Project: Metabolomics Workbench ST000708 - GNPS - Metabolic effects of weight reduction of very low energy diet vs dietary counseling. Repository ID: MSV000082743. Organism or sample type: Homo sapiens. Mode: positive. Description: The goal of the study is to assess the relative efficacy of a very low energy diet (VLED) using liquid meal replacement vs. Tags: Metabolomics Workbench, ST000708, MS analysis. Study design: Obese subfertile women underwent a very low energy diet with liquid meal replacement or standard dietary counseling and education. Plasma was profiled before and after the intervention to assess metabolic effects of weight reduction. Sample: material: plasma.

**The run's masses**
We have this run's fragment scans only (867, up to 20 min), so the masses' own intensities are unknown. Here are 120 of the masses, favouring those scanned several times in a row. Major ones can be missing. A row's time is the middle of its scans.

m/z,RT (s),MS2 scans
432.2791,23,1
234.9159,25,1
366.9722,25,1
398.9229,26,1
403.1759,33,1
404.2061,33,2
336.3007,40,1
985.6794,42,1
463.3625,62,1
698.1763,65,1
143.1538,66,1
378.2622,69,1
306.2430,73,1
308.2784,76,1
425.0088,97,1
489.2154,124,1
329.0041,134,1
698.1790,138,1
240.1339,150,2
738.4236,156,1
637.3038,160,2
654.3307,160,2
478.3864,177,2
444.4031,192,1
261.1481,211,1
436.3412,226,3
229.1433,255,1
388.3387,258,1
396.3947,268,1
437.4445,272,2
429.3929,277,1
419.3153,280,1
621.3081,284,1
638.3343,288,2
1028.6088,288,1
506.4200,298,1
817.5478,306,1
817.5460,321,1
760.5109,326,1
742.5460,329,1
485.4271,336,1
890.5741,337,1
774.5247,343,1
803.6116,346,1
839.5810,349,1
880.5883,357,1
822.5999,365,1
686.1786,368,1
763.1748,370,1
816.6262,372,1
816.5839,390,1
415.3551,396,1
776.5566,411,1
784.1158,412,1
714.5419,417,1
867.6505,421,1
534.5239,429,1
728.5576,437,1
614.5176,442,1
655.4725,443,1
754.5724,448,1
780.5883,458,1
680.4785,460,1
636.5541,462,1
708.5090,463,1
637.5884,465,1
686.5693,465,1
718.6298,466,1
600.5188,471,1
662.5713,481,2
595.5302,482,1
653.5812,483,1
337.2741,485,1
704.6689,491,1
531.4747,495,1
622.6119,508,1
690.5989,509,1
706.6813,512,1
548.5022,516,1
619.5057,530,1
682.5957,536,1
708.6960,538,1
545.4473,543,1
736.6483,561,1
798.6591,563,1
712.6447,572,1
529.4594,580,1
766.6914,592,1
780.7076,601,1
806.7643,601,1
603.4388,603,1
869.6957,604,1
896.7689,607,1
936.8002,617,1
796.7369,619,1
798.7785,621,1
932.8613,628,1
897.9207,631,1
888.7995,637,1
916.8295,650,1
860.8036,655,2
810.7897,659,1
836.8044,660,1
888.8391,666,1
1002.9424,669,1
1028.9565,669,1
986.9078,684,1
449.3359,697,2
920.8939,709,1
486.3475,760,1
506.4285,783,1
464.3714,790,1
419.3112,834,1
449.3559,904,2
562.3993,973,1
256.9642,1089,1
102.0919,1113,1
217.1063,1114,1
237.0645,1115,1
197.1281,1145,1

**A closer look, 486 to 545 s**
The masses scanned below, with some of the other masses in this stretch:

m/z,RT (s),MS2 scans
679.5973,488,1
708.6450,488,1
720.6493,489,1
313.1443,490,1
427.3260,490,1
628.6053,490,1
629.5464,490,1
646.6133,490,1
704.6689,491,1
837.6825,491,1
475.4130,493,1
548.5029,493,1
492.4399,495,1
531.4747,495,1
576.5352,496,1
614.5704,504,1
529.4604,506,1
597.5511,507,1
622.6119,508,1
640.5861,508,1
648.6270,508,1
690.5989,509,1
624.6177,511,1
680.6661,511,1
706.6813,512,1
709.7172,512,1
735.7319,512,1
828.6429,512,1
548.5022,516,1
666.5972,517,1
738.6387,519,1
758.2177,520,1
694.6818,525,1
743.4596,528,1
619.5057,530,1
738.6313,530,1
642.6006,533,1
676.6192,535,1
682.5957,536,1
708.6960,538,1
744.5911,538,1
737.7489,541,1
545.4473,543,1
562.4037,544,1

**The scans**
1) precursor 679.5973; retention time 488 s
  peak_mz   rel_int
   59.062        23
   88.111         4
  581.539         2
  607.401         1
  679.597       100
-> Tentative composition C41H79N2O5+. This ion alone may not settle the call.

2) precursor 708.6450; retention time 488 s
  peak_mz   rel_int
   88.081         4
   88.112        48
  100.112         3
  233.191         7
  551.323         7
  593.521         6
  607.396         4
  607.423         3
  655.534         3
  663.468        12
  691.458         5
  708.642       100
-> Small ions: 100.112 C6H14N+, 88.112 C5H14N+. Candidate ion formulas, none certain: C44H86NO5+, score 0.14.

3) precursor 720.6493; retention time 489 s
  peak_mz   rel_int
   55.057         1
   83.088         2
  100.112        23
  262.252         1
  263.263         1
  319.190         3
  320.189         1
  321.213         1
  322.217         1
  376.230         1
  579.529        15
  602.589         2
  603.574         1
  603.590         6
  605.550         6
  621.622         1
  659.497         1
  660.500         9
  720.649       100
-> Tentative composition C45H86NO5+.
Annotated peaks:
  100.112 C6H14N+
  262.252 C18H32N+
  319.190 C19H27O4+
  602.589 C40H76NO2+
  605.550 C39H73O4+
  720.649 precursor
Possible structures for C45H85NO5 [M+H]+ (probability):
  25% CCCCCCCCC=CCCCCCCCC(=O)OCC(COCCN(CC)CC)OC(=O)CCCCCCCC=CCCCCCCCC
  75% none of these

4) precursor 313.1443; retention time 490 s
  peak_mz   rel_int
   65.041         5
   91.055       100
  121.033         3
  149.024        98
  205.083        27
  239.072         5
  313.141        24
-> [M+H]+ of C19H20O4; a weak lead is Benzyl butyl phthalate, CCCCOC(=O)c1ccccc1C(=O)OCc1ccccc1 or something close to it. A better scan would help confirm this.
Annotated peaks:
  91.055 C7H7+
  149.024 C8H5O3+
  313.141 precursor

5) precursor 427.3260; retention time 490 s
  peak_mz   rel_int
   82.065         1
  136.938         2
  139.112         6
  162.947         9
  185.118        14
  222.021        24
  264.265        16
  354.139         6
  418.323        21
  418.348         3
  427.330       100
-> Small ions: 139.112 C9H15O+, 82.065 C5H8N+.

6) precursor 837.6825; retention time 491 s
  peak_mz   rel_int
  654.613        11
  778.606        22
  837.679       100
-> Likely the lipid SM 42:1;O2 (C47H95N2O6P, [M+Na]+).
Annotated peaks:
  654.613 C42H81NNaO2+
  778.606 C44H86NNaO6P+ (loss of C3H9N)
  837.679 precursor

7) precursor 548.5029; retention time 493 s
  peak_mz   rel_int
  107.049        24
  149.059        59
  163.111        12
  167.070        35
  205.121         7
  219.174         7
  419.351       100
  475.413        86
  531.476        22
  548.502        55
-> Likely Irganox 1076, CCCCCCCCCCCCCCCCCCOC(=O)CCc1cc(C(C)(C)C)c(O)c(C(C)(C)C)c1 or a close isomer (C35H62O3, [M+NH4]+).
Annotated peaks:
  107.049 C7H7O+
  149.059 C9H9O2+
  163.111 C11H15O+
  167.070 C9H11O3+
  205.121 C13H17O2+
  219.174 C15H23O+
  419.351 C27H47O3+
  475.413 C31H55O3+ (loss of C4H11N)
  531.476 C35H63O3+ (loss of NH3)
  548.502 precursor
Possible structures for C35H62O3 [M+NH4]+ (probability):
  39% Irganox 1076, CCCCCCCCCCCCCCCCCCOC(=O)CCc1cc(C(C)(C)C)c(O)c(C(C)(C)C)c1
  3% octadecyl 3-(2,3-ditert-butyl-4-hydroxyphenyl)propanoate, CCCCCCCCCCCCCCCCCCOC(=O)CCc1ccc(O)c(C(C)(C)C)c1C(C)(C)C
  58% none of these

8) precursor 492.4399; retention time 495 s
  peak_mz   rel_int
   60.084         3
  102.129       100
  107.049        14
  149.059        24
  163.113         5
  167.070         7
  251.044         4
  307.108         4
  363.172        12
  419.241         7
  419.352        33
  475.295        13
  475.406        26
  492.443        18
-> Composition C31H58NO3+; not identified further. This ion alone may not settle the call.
Annotated peaks:
  107.049 C7H7O+
  149.059 C9H9O2+
  167.070 C9H11O3+
  419.352 C27H47O3+ (loss of C4H11N)
  492.443 precursor

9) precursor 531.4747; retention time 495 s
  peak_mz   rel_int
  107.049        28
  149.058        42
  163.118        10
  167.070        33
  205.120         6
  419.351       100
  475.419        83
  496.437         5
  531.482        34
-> Elutes with scan 7, and together they fit one molecule, C35H62O3, as [M+NH4]+ there and [M+H]+ here. That would make the ion C35H63O3+.
Annotated peaks:
  107.049 C7H7O+
  167.070 C9H11O3+
  419.351 C27H47O3+
  531.482 precursor

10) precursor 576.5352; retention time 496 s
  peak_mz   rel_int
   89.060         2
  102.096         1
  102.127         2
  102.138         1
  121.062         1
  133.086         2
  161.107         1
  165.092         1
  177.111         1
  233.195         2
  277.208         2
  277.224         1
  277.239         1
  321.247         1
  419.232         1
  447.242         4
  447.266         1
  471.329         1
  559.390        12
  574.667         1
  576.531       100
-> Small ions: 161.107 C10H13N2+, 133.086 C6H13O3+, 102.127 C6H16N+, 89.060 C4H9O2+.

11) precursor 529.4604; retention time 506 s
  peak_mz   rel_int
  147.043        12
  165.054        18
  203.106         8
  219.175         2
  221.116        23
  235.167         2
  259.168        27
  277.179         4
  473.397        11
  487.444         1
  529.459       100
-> [M+H]+ of C35H60O3; a weak lead is CCCCCCCCCCCCCCCCCCOC(=O)C=Cc1cc(C(C)(C)C)c(O)c(C(C)(C)C)c1 or something close to it.
Annotated peaks:
  147.043 C9H7O2+
  165.054 C9H9O3+
  203.106 C13H15O2+
  219.175 C15H23O+
  221.116 C13H17O3+
  259.168 C17H23O2+
  277.179 C17H25O3+
  473.397 C31H53O3+ (loss of C4H8)
  529.459 precursor

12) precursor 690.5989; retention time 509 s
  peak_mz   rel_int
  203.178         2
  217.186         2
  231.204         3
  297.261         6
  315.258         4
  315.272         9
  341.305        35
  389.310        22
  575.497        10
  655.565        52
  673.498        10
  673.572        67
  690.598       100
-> Tentative composition C43H80NO5+.
Annotated peaks:
  341.305 C21H41O3+
  655.565 C43H75O4+ (loss of H2O + NH3)
  673.572 C43H77O5+ (loss of NH3)
  690.598 precursor

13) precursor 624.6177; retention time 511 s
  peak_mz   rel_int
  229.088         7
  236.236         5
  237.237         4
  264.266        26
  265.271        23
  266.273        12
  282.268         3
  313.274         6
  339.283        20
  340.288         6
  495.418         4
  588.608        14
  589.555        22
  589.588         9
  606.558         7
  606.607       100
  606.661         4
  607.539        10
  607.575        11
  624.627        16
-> Tentative composition C40H80NO3+. What was isolated is the M+2 isotope of that ion.

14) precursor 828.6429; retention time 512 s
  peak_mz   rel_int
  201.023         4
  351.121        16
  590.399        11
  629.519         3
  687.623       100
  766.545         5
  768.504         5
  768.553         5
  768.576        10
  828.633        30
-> Level 3: PE 42:2 | C47H90NO8P | [M+H]+.

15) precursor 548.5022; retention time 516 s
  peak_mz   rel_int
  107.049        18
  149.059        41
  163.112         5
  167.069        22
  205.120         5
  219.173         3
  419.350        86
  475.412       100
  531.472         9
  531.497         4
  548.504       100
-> Likely Irganox 1076, CCCCCCCCCCCCCCCCCCOC(=O)CCc1cc(C(C)(C)C)c(O)c(C(C)(C)C)c1 or a close isomer (C35H62O3, [M+NH4]+).
Annotated peaks:
  107.049 C7H7O+
  149.059 C9H9O2+
  163.112 C11H15O+
  167.069 C9H11O3+
  419.350 C27H47O3+
  475.412 C31H55O3+ (loss of C4H11N)
  548.504 precursor
Possible structures for C35H62O3 [M+NH4]+ (probability):
  39% Irganox 1076, CCCCCCCCCCCCCCCCCCOC(=O)CCc1cc(C(C)(C)C)c(O)c(C(C)(C)C)c1
  3% octadecyl 3-(2,3-ditert-butyl-4-hydroxyphenyl)propanoate, CCCCCCCCCCCCCCCCCCOC(=O)CCc1ccc(O)c(C(C)(C)C)c1C(C)(C)C
  58% none of these

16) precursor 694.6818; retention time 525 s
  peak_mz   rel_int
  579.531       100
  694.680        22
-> Likely inorganic or metal-containing ion.

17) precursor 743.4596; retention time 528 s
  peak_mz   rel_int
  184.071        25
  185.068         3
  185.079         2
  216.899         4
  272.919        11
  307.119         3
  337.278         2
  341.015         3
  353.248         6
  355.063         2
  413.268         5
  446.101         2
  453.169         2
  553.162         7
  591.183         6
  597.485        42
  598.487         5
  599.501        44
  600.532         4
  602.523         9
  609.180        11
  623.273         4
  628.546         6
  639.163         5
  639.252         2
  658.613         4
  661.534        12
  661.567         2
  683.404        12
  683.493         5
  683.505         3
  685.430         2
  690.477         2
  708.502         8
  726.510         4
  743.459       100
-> Tentative composition C38H68N2O10P+.

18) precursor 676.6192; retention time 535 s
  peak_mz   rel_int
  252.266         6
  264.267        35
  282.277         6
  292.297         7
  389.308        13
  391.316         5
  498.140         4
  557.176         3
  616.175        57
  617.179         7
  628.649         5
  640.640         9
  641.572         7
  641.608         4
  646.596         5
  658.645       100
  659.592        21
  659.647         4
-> Tentative composition C41H83NNaO4+. This ion alone may not settle the call. Much of the strong signal is not assigned to this ion.

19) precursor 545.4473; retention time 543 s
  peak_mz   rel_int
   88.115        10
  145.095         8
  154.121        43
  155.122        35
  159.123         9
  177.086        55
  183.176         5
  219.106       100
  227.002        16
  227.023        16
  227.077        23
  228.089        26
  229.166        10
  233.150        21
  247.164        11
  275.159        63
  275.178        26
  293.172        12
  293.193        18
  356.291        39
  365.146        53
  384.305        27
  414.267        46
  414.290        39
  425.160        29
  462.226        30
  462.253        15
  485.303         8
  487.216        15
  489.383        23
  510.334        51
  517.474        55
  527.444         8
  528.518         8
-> Mass differences fit C4H8 to 489.383. Small ions: 159.123 C6H15N4O+.

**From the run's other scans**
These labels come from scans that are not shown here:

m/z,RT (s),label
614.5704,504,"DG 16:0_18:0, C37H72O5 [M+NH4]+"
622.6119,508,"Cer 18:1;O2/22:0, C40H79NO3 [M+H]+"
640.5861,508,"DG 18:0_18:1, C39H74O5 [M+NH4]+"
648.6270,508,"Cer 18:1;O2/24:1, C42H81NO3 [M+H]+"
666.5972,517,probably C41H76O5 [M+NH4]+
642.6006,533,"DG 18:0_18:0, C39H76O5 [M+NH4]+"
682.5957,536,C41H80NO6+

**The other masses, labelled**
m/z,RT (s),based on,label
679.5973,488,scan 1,tentatively C41H79N2O5+
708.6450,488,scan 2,no label
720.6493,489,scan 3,tentatively C45H86NO5+
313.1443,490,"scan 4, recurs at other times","tentatively Benzyl butyl phthalate or an isomer, C19H20O4 [M+H]+, usually a lab contaminant (perhaps background, or a peak's tail)"
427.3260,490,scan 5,no label
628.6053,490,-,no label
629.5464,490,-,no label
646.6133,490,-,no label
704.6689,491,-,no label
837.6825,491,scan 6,"likely SM 42:1;O2, C47H95N2O6P [M+Na]+"
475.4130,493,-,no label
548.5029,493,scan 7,"likely Irganox 1076 or an isomer, C35H62O3 [M+NH4]+, usually a lab contaminant"
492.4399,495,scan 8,probably C31H58NO3+
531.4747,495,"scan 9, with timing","probably [M+H]+ of the molecule that gives 548.5029 (likely Irganox 1076 or an isomer), usually a lab contaminant"
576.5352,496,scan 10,no label
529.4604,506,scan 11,"tentatively CCCCCCCCCCCCCCCCCCOC(=O)C=Cc1cc(C(C)(C)C)c(O)c(C(C)(C)C)c1 or an isomer, C35H60O3 [M+H]+, usually a lab contaminant"
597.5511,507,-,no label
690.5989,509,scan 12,tentatively C43H80NO5+
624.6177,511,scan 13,perhaps an isotope peak of C40H80NO3+
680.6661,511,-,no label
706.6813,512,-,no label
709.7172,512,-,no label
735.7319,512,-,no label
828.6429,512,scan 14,"PE 42:2, C47H90NO8P [M+H]+"
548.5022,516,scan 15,"likely Irganox 1076 or an isomer, C35H62O3 [M+NH4]+, usually a lab contaminant"
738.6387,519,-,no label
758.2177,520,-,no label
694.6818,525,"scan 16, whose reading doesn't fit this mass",no label
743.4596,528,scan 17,tentatively C38H68N2O10P+
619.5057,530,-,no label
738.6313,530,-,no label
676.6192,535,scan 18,tentatively C41H83NNaO4+ (the spectrum may be mixed)
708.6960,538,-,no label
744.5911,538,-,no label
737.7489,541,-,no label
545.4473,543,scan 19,no label
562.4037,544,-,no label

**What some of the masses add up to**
- At 493 s, 2 masses probably come from one molecule, likely Irganox 1076 or an isomer (C35H62O3), usually a lab contaminant: 548.5029 [M+NH4]+ and 531.4747 [M+H]+.